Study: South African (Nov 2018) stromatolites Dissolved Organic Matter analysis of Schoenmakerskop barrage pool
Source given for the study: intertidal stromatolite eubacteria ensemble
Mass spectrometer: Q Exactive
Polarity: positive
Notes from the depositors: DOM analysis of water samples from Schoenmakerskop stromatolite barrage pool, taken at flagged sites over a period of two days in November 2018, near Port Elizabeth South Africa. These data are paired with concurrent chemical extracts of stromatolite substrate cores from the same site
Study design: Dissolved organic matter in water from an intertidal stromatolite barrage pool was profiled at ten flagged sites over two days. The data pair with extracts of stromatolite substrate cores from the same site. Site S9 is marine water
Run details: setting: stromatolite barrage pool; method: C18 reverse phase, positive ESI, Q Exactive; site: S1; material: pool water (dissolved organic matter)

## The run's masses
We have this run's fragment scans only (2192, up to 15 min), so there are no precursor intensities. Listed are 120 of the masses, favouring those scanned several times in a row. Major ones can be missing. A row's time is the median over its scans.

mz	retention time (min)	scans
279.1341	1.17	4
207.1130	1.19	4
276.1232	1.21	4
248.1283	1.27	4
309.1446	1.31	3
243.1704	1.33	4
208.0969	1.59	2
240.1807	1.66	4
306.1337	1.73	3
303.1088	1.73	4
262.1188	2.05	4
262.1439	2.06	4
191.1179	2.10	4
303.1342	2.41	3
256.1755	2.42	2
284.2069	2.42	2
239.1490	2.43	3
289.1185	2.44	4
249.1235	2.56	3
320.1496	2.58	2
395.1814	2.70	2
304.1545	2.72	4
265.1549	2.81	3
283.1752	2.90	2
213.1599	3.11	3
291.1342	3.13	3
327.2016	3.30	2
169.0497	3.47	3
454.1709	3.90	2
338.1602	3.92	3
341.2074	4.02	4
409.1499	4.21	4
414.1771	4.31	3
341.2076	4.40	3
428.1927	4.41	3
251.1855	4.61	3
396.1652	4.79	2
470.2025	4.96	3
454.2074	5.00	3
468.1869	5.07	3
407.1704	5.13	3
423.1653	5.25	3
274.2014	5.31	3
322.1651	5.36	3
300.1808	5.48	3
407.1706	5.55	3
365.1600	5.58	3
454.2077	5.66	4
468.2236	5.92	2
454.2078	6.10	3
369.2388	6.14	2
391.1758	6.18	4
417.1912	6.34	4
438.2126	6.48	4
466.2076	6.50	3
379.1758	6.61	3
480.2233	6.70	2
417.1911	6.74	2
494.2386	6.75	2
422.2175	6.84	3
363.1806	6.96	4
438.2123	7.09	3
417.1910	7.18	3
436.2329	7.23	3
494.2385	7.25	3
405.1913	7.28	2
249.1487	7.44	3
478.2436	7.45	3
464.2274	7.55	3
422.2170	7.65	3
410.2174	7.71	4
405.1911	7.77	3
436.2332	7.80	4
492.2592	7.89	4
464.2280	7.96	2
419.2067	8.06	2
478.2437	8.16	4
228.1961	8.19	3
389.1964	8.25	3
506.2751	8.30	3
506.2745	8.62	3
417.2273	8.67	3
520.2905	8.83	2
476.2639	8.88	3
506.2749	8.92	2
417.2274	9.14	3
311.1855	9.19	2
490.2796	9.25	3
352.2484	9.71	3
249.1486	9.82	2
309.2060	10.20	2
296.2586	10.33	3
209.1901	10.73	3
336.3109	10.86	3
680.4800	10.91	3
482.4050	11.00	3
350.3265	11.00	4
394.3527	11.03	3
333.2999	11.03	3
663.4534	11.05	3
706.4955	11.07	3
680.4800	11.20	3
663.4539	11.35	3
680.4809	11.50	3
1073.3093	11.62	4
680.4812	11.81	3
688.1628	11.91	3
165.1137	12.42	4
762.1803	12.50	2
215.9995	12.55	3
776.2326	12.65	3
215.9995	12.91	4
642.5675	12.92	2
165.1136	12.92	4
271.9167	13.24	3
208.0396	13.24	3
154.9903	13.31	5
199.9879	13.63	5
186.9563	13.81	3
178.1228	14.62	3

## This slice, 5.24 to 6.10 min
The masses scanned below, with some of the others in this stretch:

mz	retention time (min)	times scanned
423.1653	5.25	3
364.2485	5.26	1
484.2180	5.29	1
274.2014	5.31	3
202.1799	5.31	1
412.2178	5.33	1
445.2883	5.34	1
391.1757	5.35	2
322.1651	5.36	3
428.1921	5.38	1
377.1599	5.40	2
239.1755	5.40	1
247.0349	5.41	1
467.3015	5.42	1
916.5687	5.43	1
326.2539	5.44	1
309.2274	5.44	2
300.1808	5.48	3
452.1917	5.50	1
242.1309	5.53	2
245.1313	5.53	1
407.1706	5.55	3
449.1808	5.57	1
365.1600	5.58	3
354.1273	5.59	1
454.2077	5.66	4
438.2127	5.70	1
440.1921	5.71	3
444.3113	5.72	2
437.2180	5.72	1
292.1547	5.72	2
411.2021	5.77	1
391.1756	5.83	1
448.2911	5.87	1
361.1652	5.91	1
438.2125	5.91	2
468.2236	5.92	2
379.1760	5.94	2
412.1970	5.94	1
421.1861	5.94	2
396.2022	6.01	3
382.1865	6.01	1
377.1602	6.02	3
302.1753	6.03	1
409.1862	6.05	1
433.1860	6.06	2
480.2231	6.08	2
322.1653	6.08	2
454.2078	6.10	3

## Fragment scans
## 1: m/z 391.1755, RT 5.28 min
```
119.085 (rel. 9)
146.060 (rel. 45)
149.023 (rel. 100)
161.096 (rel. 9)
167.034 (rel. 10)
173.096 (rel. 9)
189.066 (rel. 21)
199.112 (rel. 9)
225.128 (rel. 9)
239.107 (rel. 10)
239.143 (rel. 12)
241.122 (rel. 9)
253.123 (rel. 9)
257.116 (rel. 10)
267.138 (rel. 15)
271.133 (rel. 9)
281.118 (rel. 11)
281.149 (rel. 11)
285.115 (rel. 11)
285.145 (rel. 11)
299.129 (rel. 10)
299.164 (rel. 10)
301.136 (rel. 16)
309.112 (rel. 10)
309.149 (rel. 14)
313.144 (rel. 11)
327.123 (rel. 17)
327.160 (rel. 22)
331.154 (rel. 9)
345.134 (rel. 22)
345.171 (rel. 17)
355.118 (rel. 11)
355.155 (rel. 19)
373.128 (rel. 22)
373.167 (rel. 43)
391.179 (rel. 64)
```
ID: Precursor loses 2 H2O to 355.155, C2H6O to 345.134, CH2O2 + H2O to 327.160. Low-mass fragments fit 119.085 C9H11+.

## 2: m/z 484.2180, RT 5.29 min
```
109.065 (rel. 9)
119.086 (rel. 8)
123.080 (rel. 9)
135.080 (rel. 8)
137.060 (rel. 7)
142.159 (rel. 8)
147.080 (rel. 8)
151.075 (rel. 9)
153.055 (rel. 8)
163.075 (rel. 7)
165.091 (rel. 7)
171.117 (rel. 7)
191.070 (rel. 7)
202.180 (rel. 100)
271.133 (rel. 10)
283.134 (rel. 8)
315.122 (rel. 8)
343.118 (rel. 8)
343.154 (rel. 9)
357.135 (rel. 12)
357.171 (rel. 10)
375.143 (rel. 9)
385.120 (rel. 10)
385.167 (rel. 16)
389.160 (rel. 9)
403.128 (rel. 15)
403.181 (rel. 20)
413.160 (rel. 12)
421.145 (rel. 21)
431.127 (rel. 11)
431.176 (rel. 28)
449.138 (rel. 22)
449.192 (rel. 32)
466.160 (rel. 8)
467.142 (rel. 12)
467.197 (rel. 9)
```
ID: Best ion formula, uncertain: C23H34NO10+.

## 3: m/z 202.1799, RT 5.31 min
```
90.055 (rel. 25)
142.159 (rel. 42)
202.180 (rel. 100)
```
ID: Likely formula C11H23NO2 ([M+H]+, ion C11H24NO2+). Confidence 0.97. Likely class: Carboxylic acids and derivatives.
Fragment ions: 202.180: C11H24NO2+ (precursor); 142.159: C9H20N+ loss of C2H4O2; 90.055: C3H8NO2+ loss of C8H16

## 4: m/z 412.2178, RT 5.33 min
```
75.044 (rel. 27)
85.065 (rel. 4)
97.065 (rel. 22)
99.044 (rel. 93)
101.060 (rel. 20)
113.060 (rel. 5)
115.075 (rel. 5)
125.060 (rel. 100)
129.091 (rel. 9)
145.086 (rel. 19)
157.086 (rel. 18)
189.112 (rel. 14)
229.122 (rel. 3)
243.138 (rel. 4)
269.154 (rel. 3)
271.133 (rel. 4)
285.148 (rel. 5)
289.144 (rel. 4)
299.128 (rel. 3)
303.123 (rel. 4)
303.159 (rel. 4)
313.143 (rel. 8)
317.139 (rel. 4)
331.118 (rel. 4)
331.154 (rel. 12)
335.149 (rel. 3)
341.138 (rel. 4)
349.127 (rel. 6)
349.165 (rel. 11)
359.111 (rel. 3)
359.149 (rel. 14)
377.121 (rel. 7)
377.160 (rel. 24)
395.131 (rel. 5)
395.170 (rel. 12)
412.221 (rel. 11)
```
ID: Tentative formulas, best first: C17H34NO10+ 0.60. Top candidate: [M+NH4]+ of C17H30O10. Assuming C17H34NO10+: assigned ions: 189.112 C9H17O4+, 157.086 C8H13O3+, 145.086 C7H13O3+, 129.091 C7H13O2+, 125.060 C7H9O2+, 115.075 C6H11O2+, 113.060 C6H9O2+, 101.060 C5H9O2+, 99.044 C5H7O2+, 97.065 C6H9O+, 85.065 C5H9O+, 75.044 C3H7O2+.

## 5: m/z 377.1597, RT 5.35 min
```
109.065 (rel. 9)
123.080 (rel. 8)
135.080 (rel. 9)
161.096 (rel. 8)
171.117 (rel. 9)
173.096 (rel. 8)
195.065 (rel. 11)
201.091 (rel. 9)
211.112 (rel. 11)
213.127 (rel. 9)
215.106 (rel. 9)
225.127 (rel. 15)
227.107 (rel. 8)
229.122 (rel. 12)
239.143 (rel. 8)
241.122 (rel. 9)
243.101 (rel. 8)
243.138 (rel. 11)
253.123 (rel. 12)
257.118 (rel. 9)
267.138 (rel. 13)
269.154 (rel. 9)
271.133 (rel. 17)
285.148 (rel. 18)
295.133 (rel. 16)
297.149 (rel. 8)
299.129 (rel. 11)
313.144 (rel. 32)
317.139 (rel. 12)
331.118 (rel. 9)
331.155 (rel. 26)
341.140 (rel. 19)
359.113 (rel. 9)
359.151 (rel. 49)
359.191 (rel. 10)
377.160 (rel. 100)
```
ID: Composition C20H25O7+; not identified further. Confidence 1.00.
Fragment ions: 377.160: C20H25O7+ (precursor); 341.140: C20H21O5+ loss of 2 H2O; 331.155: C19H23O5+ loss of CH2O2; 331.118: C18H19O6+ loss of C2H6O; 317.139: C18H21O5+ loss of C2H4O2; 313.144: C19H21O4+ loss of CH2O2 + H2O; 297.149: C19H21O3+ loss of CH4O4; 295.133: C19H19O3+; 285.148: C18H21O3+ loss of C2H4O4; 271.133: C17H19O3+ loss of C3H6O4; 269.154: C18H21O2+ loss of C2H4O5; 267.138: C18H19O2+ loss of C2H6O5; 257.118: C16H17O3+ loss of C4H8O4; 253.123: C17H17O2+ loss of C3H8O5; 243.138: C16H19O2+ loss of C4H6O5; 243.101: C15H15O3+ loss of C5H10O4; 241.122: C16H17O2+ loss of C4H8O5; 239.143: C17H19O+ loss of C3H6O6; 229.122: C15H17O2+ loss of C5H8O5; 227.107: C15H15O2+ loss of C5H10O5; 225.127: C16H17O+ loss of C4H8O6; 215.106: C14H15O2+ loss of C6H10O5; 213.127: C15H17O+ loss of C5H8O6; 211.112: C15H15O+ loss of C5H10O6; 201.091: C13H13O2+ loss of C7H12O5; 195.065: C10H11O4+ loss of C10H14O3; 173.096: C12H13O+; 171.117: C13H15+; 161.096: C11H13O+; 135.080: C9H11O+; 123.080: C8H11O+; 109.065: C7H9O+

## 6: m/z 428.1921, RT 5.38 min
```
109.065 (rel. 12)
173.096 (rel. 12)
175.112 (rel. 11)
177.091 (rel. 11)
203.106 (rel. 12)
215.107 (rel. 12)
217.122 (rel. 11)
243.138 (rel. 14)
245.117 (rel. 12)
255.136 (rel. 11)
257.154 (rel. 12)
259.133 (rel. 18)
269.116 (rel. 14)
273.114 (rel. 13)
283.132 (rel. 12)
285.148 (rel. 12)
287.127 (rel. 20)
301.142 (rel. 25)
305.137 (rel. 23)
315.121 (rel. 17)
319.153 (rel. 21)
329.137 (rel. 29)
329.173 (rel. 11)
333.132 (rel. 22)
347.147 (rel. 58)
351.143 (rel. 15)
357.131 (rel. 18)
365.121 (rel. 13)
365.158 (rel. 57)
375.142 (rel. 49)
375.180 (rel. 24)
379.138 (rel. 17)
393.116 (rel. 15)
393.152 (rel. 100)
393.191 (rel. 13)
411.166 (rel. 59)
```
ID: Likely formula C20H26O9 ([M+NH4]+, ion C20H30NO9+).

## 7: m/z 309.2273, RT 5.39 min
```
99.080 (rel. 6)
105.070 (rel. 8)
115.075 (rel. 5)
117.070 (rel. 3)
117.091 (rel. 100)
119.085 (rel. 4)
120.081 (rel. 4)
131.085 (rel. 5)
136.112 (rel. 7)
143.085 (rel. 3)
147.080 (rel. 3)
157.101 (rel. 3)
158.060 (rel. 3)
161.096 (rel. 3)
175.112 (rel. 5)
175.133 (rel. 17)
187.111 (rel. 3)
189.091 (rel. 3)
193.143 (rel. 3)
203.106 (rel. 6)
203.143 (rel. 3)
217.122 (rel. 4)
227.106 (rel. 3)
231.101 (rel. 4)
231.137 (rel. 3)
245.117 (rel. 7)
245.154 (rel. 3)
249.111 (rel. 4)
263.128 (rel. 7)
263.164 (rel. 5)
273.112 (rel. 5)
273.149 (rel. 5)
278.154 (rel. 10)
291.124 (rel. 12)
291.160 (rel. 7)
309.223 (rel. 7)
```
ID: Tentatively PPG (5), CC(O)COC(C)COC(C)COC(C)COC(C)CO or a related isomer (C15H32O6, [M+H]+). Confidence 0.58.
Fragment ions: 175.133: C9H19O3+ loss of C6H14O3; 131.085: C10H11+; 117.091: C6H13O2+ loss of C9H20O4; 115.075: C6H11O2+; 105.070: C8H9+; 99.080: C6H11O+
Structure candidates for C15H32O6 [M+H]+, most likely first: PPG (5), CC(O)COC(C)COC(C)COC(C)COC(C)CO: 0.31; CC(O)COC(C)COCC(C)OCC(C)OCC(C)O: 0.14; CCCOCC(O)COC(C)COC(C)COC(C)CO: 0.04; something else: 0.51

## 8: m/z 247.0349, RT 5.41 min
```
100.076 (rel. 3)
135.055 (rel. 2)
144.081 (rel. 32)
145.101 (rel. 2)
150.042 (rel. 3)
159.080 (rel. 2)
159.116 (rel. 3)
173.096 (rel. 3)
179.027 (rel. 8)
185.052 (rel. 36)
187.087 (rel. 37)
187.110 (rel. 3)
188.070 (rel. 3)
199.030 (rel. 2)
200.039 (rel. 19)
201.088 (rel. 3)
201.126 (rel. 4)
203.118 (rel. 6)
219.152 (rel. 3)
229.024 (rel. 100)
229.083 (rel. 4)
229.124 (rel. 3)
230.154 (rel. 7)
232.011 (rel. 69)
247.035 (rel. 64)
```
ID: Likely 6-(difluoromethoxy)-2-methylsulfinyl-1H-benzimidazole, CS(=O)c1nc2ccc(OC(F)F)cc2[nH]1 (C9H8F2N2O2S, [M+H]+). Confidence 0.71.
Fragment ions: 247.035: C9H9F2N2O2S+ (precursor); 232.011: C8H6F2N2O2S+•; 229.024: C9H7F2N2OS+ loss of H2O; 200.039: C8H6F2N2O2+•; 185.052: C8H7F2N2O+ (*c1nc2ccc(OC(F)F)cc2[nH]1); 179.027: C8H7N2OS+ (*c1ccc2nc(S(C)=O)[nH]c2c1)
Structure candidates for C9H8F2N2O2S [M+H]+, most likely first: 6-(difluoromethoxy)-2-methylsulfinyl-1H-benzimidazole, CS(=O)c1nc2ccc(OC(F)F)cc2[nH]1: 0.71; something else: 0.29

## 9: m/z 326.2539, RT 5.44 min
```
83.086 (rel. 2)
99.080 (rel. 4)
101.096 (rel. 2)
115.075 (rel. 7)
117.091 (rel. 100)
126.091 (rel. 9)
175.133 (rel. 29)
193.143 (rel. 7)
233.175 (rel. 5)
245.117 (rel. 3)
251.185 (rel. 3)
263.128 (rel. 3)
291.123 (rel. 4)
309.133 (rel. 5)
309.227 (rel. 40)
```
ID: Appears at about the same time as scan 7, and the two masses fit one molecule, C15H32O6, as [M+H]+ there and [M+NH4]+ here. Tentatively PPG (5), CC(O)COC(C)COC(C)COC(C)COC(C)CO or a related isomer (C15H32O6, [M+NH4]+). Confidence 0.56. Likely class: Organooxygen compounds.
Fragment ions: 309.227: C15H33O6+ loss of NH3; 233.175: C12H25O4+; 193.143: C9H21O4+ loss of C6H15NO2; 175.133: C9H19O3+; 117.091: C6H13O2+; 115.075: C6H11O2+; 99.080: C6H11O+
Structure candidates for C15H32O6 [M+NH4]+, most likely first: PPG (5), CC(O)COC(C)COC(C)COC(C)COC(C)CO: 0.33; OCCCOCCCOCCCOCCCOCCCO: 0.22; CC(O)COCC(C)OCC(C)OCC(C)OCC(C)O (in silico): 0.06; CC(O)COC(C)COCC(C)OCC(C)OCC(C)O: 0.04; CC(O)COCC(C)OC(C)COCC(C)OC(C)CO: 0.03; something else: 0.32

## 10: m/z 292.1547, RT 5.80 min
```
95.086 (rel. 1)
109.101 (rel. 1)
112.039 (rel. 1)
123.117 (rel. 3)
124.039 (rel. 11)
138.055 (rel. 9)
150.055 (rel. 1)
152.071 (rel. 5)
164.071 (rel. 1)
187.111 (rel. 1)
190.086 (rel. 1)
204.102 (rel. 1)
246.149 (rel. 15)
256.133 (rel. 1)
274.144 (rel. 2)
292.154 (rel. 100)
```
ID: Likely formula C16H21NO4 ([M+H]+, ion C16H22NO4+). Confidence 0.98.
Fragment ions: 292.154: C16H22NO4+ (precursor); 274.144: C16H20NO3+ loss of H2O; 256.133: C16H18NO2+ loss of 2 H2O; 246.149: C15H20NO2+ loss of CH2O2; 204.102: C12H14NO2+ loss of C4H8O2; 190.086: C11H12NO2+ loss of C5H10O2; 187.111: C13H15O+ loss of C3H7NO3; 164.071: C9H10NO2+ loss of C7H12O2; 152.071: C8H10NO2+ loss of C8H12O2; 150.055: C8H8NO2+ loss of C8H14O2; 138.055: C7H8NO2+ loss of C9H14O2; 124.039: C6H6NO2+ loss of C10H16O2; 123.117: C9H15+ loss of C7H7NO4; 112.039: C5H6NO2+ loss of C11H16O2; 109.101: C8H13+ loss of C8H9NO4; 95.086: C7H11+ loss of C9H11NO4

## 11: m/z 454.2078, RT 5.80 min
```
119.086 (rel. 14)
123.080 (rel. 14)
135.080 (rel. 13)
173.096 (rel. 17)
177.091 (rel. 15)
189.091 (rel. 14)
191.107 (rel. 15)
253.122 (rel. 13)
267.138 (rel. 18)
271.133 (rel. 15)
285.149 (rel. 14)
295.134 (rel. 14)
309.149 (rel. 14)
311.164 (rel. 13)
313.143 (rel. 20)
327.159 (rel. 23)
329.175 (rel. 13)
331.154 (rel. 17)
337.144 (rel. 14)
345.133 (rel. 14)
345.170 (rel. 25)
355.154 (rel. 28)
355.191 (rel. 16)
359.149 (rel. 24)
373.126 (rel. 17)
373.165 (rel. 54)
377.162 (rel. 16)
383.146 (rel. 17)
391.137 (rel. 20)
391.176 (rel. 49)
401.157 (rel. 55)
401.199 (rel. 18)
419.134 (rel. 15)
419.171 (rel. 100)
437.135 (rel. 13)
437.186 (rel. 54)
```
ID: Likely formula C22H28O9 ([M+NH4]+, ion C22H32NO9+). Confidence 0.93. Likely class: Prenol lipids.
Fragment ions: 419.171: C22H27O8+ loss of H2O + NH3; 391.176: C21H27O7+ loss of CH5NO2; 373.165: C21H25O6+; 359.149: C20H23O6+; 355.154: C21H23O5+; 345.170: C20H25O5+ loss of C2H7NO4; 345.133: C19H21O6+; 337.144: C21H21O4+; 331.154: C19H23O5+ loss of C3H9NO4; 329.175: C20H25O4+ loss of C2H7NO5; 327.159: C20H23O4+; 313.143: C19H21O4+; 311.164: C20H23O3+; 309.149: C20H21O3+; 295.134: C19H19O3+; 285.149: C18H21O3+ loss of C4H11NO6; 271.133: C17H19O3+ loss of C5H13NO6; 191.107: C12H15O2+; 189.091: C12H13O2+; 177.091: C11H13O2+; 173.096: C12H13O+; 135.080: C9H11O+; 123.080: C8H11O+; 119.086: C9H11+

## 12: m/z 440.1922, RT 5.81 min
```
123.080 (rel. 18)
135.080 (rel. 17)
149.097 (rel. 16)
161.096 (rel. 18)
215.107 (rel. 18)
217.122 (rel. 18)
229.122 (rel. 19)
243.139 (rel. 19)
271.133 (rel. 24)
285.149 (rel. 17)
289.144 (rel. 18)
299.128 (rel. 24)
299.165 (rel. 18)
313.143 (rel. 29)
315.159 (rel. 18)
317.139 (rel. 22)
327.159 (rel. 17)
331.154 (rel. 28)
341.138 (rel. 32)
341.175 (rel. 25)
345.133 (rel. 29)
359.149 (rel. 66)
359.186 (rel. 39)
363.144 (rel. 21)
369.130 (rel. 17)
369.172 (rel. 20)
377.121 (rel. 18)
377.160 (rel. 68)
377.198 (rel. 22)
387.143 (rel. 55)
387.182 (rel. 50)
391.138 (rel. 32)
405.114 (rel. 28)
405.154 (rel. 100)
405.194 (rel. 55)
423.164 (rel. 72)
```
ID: Likely formula C21H26O9 ([M+NH4]+, ion C21H30NO9+). Confidence 0.95.
Fragment ions: 423.164: C21H27O9+ loss of NH3; 405.154: C21H25O8+ loss of H2O + NH3; 391.138: C20H23O8+; 387.143: C21H23O7+ loss of 2 H2O + NH3; 377.160: C20H25O7+ loss of CH5NO2; 363.144: C19H23O7+ loss of C2H7NO2; 359.149: C20H23O6+; 345.133: C19H21O6+; 341.138: C20H21O5+; 331.154: C19H23O5+ loss of C2H7NO4; 327.159: C20H23O4+; 317.139: C18H21O5+ loss of C3H9NO4; 315.159: C19H23O4+ loss of C2H7NO5; 313.143: C19H21O4+; 299.165: C19H23O3+ loss of C2H7NO6; 299.128: C18H19O4+; 289.144: C17H21O4+ loss of C4H9NO5; 285.149: C18H21O3+ loss of C3H9NO6; 271.133: C17H19O3+ loss of C4H11NO6; 243.139: C16H19O2+ loss of C5H11NO7; 229.122: C15H17O2+; 217.122: C14H17O2+; 215.107: C14H15O2+; 161.096: C11H13O+; 149.097: C10H13O+; 135.080: C9H11O+; 123.080: C8H11O+

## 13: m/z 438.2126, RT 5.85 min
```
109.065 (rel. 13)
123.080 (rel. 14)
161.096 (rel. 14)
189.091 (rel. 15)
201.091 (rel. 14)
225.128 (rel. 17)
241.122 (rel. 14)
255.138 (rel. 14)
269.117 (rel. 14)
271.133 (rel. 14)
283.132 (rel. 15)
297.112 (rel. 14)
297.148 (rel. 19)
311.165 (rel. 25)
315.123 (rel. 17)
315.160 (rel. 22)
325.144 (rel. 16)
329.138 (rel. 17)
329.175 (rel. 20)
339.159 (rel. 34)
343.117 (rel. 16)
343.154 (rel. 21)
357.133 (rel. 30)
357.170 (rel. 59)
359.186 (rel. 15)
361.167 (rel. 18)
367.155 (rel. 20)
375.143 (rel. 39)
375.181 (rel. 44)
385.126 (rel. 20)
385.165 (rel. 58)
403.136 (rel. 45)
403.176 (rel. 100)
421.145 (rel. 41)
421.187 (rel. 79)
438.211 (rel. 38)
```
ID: Composition C22H32NO8+; not identified further. Confidence 0.99.
Fragment ions: 438.211: C22H32NO8+ (precursor); 421.187: C22H29O8+ loss of NH3; 403.176: C22H27O7+ loss of H2O + NH3; 385.165: C22H25O6+ loss of 2 H2O + NH3; 375.181: C21H27O6+ loss of CH5NO2; 375.143: C20H23O7+; 367.155: C22H23O5+; 359.186: C21H27O5+ loss of CH5NO3; 357.170: C21H25O5+; 357.133: C20H21O6+; 343.154: C20H23O5+; 343.117: C19H19O6+; 339.159: C21H23O4+; 329.175: C20H25O4+ loss of C2H7NO4; 329.138: C19H21O5+; 325.144: C20H21O4+; 315.160: C19H23O4+ loss of C3H9NO4; 311.165: C20H23O3+; 297.148: C19H21O3+; 271.133: C17H19O3+ loss of C5H13NO5; 255.138: C17H19O2+ loss of C5H13NO6; 241.122: C16H17O2+ loss of C6H15NO6; 225.128: C16H17O+; 201.091: C13H13O2+; 189.091: C12H13O2+; 161.096: C11H13O+; 123.080: C8H11O+; 109.065: C7H9O+

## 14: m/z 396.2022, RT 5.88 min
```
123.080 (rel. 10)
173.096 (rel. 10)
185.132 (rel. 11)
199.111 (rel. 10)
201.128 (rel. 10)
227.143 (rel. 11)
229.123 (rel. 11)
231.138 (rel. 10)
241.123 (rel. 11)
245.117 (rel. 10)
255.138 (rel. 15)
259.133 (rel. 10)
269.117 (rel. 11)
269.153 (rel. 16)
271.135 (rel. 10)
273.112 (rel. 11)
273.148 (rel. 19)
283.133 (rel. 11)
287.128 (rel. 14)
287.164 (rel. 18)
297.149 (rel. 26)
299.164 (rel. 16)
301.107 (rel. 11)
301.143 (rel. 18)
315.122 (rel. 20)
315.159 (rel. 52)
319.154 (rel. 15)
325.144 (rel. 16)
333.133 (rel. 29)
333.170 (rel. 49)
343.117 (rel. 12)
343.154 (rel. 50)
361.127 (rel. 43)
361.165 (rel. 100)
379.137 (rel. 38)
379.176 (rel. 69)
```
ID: Likely formula C20H26O7 ([M+NH4]+, ion C20H30NO7+). Confidence 0.96.
Fragment ions: 379.176: C20H27O7+ loss of NH3; 361.165: C20H25O6+ loss of H2O + NH3; 343.154: C20H23O5+ loss of 2 H2O + NH3; 333.170: C19H25O5+ loss of CH5NO2; 333.133: C18H21O6+; 325.144: C20H21O4+; 319.154: C18H23O5+ loss of C2H7NO2; 315.159: C19H23O4+; 315.122: C18H19O5+; 301.143: C18H21O4+; 301.107: C17H17O5+; 299.164: C19H23O3+; 297.149: C19H21O3+; 287.164: C18H23O3+ loss of C2H7NO4; 287.128: C17H19O4+; 283.133: C18H19O3+; 273.148: C17H21O3+ loss of C3H9NO4; 269.153: C18H21O2+; 269.117: C17H17O3+; 259.133: C16H19O3+ loss of C4H11NO4; 255.138: C17H19O2+; 245.117: C15H17O3+ loss of C5H13NO4; 231.138: C15H19O2+ loss of C5H11NO5; 229.123: C15H17O2+ loss of C5H13NO5; 227.143: C16H19O+ loss of C4H11NO6; 201.128: C14H17O+ loss of C6H13NO6; 199.111: C14H15O+ loss of C6H15NO6; 185.132: C14H17+; 173.096: C12H13O+; 123.080: C8H11O+

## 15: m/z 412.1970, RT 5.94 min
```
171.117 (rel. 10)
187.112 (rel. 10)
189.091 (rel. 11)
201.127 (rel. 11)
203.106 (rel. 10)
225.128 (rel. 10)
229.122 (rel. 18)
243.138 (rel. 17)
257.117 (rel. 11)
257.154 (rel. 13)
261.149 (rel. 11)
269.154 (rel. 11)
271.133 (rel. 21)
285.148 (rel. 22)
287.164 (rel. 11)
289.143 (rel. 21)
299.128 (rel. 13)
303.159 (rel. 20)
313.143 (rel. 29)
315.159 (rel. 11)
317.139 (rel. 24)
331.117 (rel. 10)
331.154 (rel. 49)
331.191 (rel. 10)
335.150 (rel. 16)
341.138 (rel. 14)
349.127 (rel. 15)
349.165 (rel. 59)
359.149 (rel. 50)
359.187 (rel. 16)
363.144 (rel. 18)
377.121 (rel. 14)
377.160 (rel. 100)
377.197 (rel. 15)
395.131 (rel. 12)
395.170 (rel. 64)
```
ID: Composition C20H30NO8+; not identified further. Confidence 1.00.
Fragment ions: 395.170: C20H27O8+ loss of NH3; 377.160: C20H25O7+ loss of H2O + NH3; 363.144: C19H23O7+; 359.149: C20H23O6+ loss of 2 H2O + NH3; 349.165: C19H25O6+ loss of CH5NO2; 349.127: C18H21O7+; 341.138: C20H21O5+; 335.150: C18H23O6+ loss of C2H7NO2; 331.154: C19H23O5+; 331.117: C18H19O6+; 317.139: C18H21O5+; 315.159: C19H23O4+; 313.143: C19H21O4+; 303.159: C18H23O4+ loss of C2H7NO4; 299.128: C18H19O4+; 289.143: C17H21O4+ loss of C3H9NO4; 287.164: C18H23O3+ loss of C2H7NO5; 285.148: C18H21O3+; 271.133: C17H19O3+; 269.154: C18H21O2+; 261.149: C16H21O3+ loss of C4H9NO5; 257.154: C17H21O2+ loss of C3H9NO6; 243.138: C16H19O2+ loss of C4H11NO6; 229.122: C15H17O2+ loss of C5H13NO6; 225.128: C16H17O+; 203.106: C13H15O2+; 201.127: C14H17O+; 189.091: C12H13O2+; 187.112: C13H15O+; 171.117: C13H15+

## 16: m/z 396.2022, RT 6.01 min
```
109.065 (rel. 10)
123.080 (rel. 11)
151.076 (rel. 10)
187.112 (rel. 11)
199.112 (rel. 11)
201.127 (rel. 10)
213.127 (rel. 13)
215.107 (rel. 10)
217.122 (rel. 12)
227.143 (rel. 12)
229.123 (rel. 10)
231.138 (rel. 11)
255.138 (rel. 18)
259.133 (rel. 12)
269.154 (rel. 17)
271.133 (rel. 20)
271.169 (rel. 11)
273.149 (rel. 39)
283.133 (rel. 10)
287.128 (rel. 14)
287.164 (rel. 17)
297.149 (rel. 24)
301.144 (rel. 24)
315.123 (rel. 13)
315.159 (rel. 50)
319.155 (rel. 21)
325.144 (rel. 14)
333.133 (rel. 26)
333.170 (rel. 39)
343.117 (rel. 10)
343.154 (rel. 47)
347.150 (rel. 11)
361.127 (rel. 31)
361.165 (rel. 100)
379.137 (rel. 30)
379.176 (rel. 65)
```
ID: Likely formula C20H26O7 ([M+NH4]+, ion C20H30NO7+). Confidence 0.96.
Fragment ions: 379.176: C20H27O7+ loss of NH3; 361.165: C20H25O6+ loss of H2O + NH3; 347.150: C19H23O6+; 343.154: C20H23O5+ loss of 2 H2O + NH3; 333.170: C19H25O5+ loss of CH5NO2; 333.133: C18H21O6+; 325.144: C20H21O4+; 319.155: C18H23O5+ loss of C2H7NO2; 315.159: C19H23O4+; 315.123: C18H19O5+; 301.144: C18H21O4+; 297.149: C19H21O3+; 287.164: C18H23O3+ loss of C2H7NO4; 287.128: C17H19O4+; 283.133: C18H19O3+; 273.149: C17H21O3+ loss of C3H9NO4; 271.169: C18H23O2+ loss of C2H7NO5; 271.133: C17H19O3+; 269.154: C18H21O2+; 259.133: C16H19O3+ loss of C4H11NO4; 255.138: C17H19O2+; 231.138: C15H19O2+ loss of C5H11NO5; 229.123: C15H17O2+ loss of C5H13NO5; 227.143: C16H19O+ loss of C4H11NO6; 217.122: C14H17O2+ loss of C6H13NO5; 215.107: C14H15O2+ loss of C6H15NO5; 213.127: C15H17O+ loss of C5H13NO6; 201.127: C14H17O+ loss of C6H13NO6; 199.112: C14H15O+ loss of C6H15NO6; 187.112: C13H15O+; 151.076: C9H11O2+; 123.080: C8H11O+; 109.065: C7H9O+

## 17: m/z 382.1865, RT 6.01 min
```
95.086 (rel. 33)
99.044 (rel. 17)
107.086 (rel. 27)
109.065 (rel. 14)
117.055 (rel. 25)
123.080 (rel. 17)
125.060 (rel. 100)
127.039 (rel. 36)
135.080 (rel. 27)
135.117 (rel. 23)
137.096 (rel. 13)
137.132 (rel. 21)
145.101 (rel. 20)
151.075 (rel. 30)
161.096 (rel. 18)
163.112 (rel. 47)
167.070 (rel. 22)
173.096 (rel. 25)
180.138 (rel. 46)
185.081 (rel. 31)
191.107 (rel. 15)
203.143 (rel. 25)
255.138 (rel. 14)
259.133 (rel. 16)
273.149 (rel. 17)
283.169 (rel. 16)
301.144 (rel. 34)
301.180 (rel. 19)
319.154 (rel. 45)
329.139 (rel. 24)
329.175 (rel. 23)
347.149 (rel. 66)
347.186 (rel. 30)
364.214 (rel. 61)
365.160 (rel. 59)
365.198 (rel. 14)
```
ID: Composition C19H28NO7+; not identified further. Confidence 1.00.
Fragment ions: 365.160: C19H25O7+ loss of NH3; 347.149: C19H23O6+ loss of H2O + NH3; 329.139: C19H21O5+ loss of 2 H2O + NH3; 319.154: C18H23O5+ loss of CH5NO2; 301.144: C18H21O4+; 273.149: C17H21O3+ loss of C2H7NO4; 259.133: C16H19O3+ loss of C3H9NO4; 255.138: C17H19O2+; 203.143: C14H19O+ loss of C5H9NO6; 191.107: C12H15O2+ loss of C7H13NO5; 185.081: C9H13O4+ loss of C10H15NO3; 180.138: C11H18NO+; 173.096: C12H13O+; 167.070: C9H11O3+; 163.112: C11H15O+; 161.096: C11H13O+; 151.075: C9H11O2+; 145.101: C11H13+; 137.132: C10H17+; 137.096: C9H13O+; 135.117: C10H15+; 135.080: C9H11O+; 127.039: C6H7O3+; 125.060: C7H9O2+; 123.080: C8H11O+; 117.055: C5H9O3+; 109.065: C7H9O+; 107.086: C8H11+; 99.044: C5H7O2+; 95.086: C7H11+

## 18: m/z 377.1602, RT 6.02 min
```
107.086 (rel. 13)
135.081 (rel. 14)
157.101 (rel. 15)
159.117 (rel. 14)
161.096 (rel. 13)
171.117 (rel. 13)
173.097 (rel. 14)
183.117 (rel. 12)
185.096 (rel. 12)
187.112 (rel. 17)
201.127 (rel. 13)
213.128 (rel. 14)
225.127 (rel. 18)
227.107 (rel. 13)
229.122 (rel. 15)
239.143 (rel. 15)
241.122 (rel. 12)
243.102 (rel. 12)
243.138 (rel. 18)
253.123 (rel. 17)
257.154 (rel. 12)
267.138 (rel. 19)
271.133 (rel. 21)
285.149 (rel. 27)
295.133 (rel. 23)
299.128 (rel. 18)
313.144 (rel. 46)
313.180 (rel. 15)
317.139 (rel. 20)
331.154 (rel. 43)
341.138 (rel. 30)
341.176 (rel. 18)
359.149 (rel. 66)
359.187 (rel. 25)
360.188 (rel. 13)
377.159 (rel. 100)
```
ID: Composition C20H25O7+; not identified further. Confidence 1.00.
Fragment ions: 377.159: C20H25O7+ (precursor); 359.149: C20H23O6+ loss of H2O; 341.138: C20H21O5+ loss of 2 H2O; 331.154: C19H23O5+ loss of CH2O2; 317.139: C18H21O5+ loss of C2H4O2; 313.144: C19H21O4+ loss of CH2O2 + H2O; 299.128: C18H19O4+ loss of C2H6O3; 295.133: C19H19O3+; 285.149: C18H21O3+ loss of C2H4O4; 271.133: C17H19O3+ loss of C3H6O4; 267.138: C18H19O2+ loss of C2H6O5; 257.154: C17H21O2+ loss of C3H4O5; 253.123: C17H17O2+ loss of C3H8O5; 243.138: C16H19O2+ loss of C4H6O5; 243.102: C15H15O3+ loss of C5H10O4; 241.122: C16H17O2+ loss of C4H8O5; 239.143: C17H19O+ loss of C3H6O6; 229.122: C15H17O2+ loss of C5H8O5; 227.107: C15H15O2+ loss of C5H10O5; 225.127: C16H17O+ loss of C4H8O6; 213.128: C15H17O+ loss of C5H8O6; 201.127: C14H17O+ loss of C6H8O6; 187.112: C13H15O+ loss of C7H10O6; 185.096: C13H13O+ loss of C7H12O6; 183.117: C14H15+ loss of C6H10O7; 173.097: C12H13O+; 171.117: C13H15+; 161.096: C11H13O+; 159.117: C12H15+; 157.101: C12H13+; 135.081: C9H11O+; 107.086: C8H11+

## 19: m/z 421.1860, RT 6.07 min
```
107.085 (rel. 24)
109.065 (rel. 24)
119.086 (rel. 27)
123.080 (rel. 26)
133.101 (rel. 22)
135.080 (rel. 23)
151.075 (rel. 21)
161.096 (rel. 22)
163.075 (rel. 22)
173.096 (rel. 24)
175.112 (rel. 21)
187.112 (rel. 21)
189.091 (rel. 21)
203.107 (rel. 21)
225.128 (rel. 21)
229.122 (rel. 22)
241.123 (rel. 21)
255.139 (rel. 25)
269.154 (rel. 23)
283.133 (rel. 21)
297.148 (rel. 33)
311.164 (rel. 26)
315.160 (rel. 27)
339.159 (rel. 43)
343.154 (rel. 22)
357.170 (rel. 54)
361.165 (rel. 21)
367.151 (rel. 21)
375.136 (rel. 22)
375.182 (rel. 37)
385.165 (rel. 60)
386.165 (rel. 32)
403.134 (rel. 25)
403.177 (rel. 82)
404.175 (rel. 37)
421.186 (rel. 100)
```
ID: Likely formula C22H28O8 ([M+H]+, ion C22H29O8+). Confidence 0.89.
Fragment ions: 421.186: C22H29O8+ (precursor); 385.165: C22H25O6+ loss of 2 H2O; 361.165: C20H25O6+ loss of C2H4O2; 357.170: C21H25O5+ loss of CH2O2 + H2O; 343.154: C20H23O5+ loss of C2H6O3; 339.159: C21H23O4+; 315.160: C19H23O4+ loss of C3H6O4; 311.164: C20H23O3+ loss of C2H6O5; 297.148: C19H21O3+ loss of C3H8O5; 283.133: C18H19O3+ loss of C4H10O5; 269.154: C18H21O2+ loss of C4H8O6; 255.139: C17H19O2+ loss of C5H10O6; 241.123: C16H17O2+ loss of C6H12O6; 229.122: C15H17O2+ loss of C7H12O6; 225.128: C16H17O+ loss of C6H12O7; 203.107: C13H15O2+; 189.091: C12H13O2+; 187.112: C13H15O+; 175.112: C12H15O+; 173.096: C12H13O+; 163.075: C10H11O2+; 161.096: C11H13O+; 151.075: C9H11O2+; 135.080: C9H11O+; 133.101: C10H13+; 123.080: C8H11O+; 119.086: C9H11+; 109.065: C7H9O+; 107.085: C8H11+

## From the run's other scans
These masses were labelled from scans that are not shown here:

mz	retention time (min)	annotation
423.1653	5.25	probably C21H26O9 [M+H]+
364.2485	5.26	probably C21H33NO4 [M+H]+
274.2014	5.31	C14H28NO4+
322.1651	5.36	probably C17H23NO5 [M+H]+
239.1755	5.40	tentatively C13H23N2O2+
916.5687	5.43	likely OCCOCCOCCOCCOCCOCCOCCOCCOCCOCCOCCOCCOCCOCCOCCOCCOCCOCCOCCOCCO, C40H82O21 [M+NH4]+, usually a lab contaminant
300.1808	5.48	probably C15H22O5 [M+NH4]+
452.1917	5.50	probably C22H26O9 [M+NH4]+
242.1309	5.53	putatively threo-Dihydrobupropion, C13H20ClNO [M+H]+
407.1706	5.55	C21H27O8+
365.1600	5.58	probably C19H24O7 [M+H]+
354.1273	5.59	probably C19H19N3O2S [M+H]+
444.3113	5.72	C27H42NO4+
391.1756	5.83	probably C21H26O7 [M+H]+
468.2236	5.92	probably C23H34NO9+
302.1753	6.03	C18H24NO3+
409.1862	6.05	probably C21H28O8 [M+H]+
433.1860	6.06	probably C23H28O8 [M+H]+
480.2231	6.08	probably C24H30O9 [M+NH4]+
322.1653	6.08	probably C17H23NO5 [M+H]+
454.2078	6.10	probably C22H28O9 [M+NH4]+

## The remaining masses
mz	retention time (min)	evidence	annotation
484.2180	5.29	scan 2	tentatively C23H34NO10+
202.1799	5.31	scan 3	probably C11H23NO2 [M+H]+
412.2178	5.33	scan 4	unknown
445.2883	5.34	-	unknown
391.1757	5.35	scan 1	unknown
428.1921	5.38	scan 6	probably C20H26O9 [M+NH4]+
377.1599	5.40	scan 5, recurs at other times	C20H25O7+ (perhaps background, or a peak's tail)
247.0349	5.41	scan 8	likely 6-(difluoromethoxy)-2-methylsulfinyl-1H-benzimidazole, C9H8F2N2O2S [M+H]+
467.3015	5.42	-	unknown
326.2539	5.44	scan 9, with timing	probably [M+NH4]+ of the molecule that gives 309.2274 (tentatively PPG (5) or an isomer), usually a lab contaminant
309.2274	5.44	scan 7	tentatively PPG (5) or an isomer, C15H32O6 [M+H]+, usually a lab contaminant
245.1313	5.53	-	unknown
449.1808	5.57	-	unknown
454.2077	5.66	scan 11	probably C22H28O9 [M+NH4]+
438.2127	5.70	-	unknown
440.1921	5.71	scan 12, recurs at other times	probably C21H26O9 [M+NH4]+ (perhaps background, or a peak's tail)
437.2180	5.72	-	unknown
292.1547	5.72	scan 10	probably C16H21NO4 [M+H]+
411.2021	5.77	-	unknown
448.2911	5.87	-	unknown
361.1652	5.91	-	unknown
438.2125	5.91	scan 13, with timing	probably [M+NH4]+ of the molecule that gives 421.1861 (C22H28O8)
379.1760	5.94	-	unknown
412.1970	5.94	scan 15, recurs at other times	C20H30NO8+ (perhaps background, or a peak's tail)
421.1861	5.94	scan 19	probably C22H28O8 [M+H]+
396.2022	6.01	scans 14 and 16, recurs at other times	probably C20H26O7 [M+NH4]+ (perhaps background, or a peak's tail)
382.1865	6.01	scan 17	C19H28NO7+
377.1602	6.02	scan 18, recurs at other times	C20H25O7+ (perhaps background, or a peak's tail)

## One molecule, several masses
- At 5.44 min, 2 masses probably come from one molecule, tentatively PPG (5) or an isomer (C15H32O6), usually a lab contaminant: 309.2274 [M+H]+ and 326.2539 [M+NH4]+.
- At 5.94 min, 2 masses probably come from one molecule, C22H28O8: 421.1861 [M+H]+ and 438.2125 [M+NH4]+.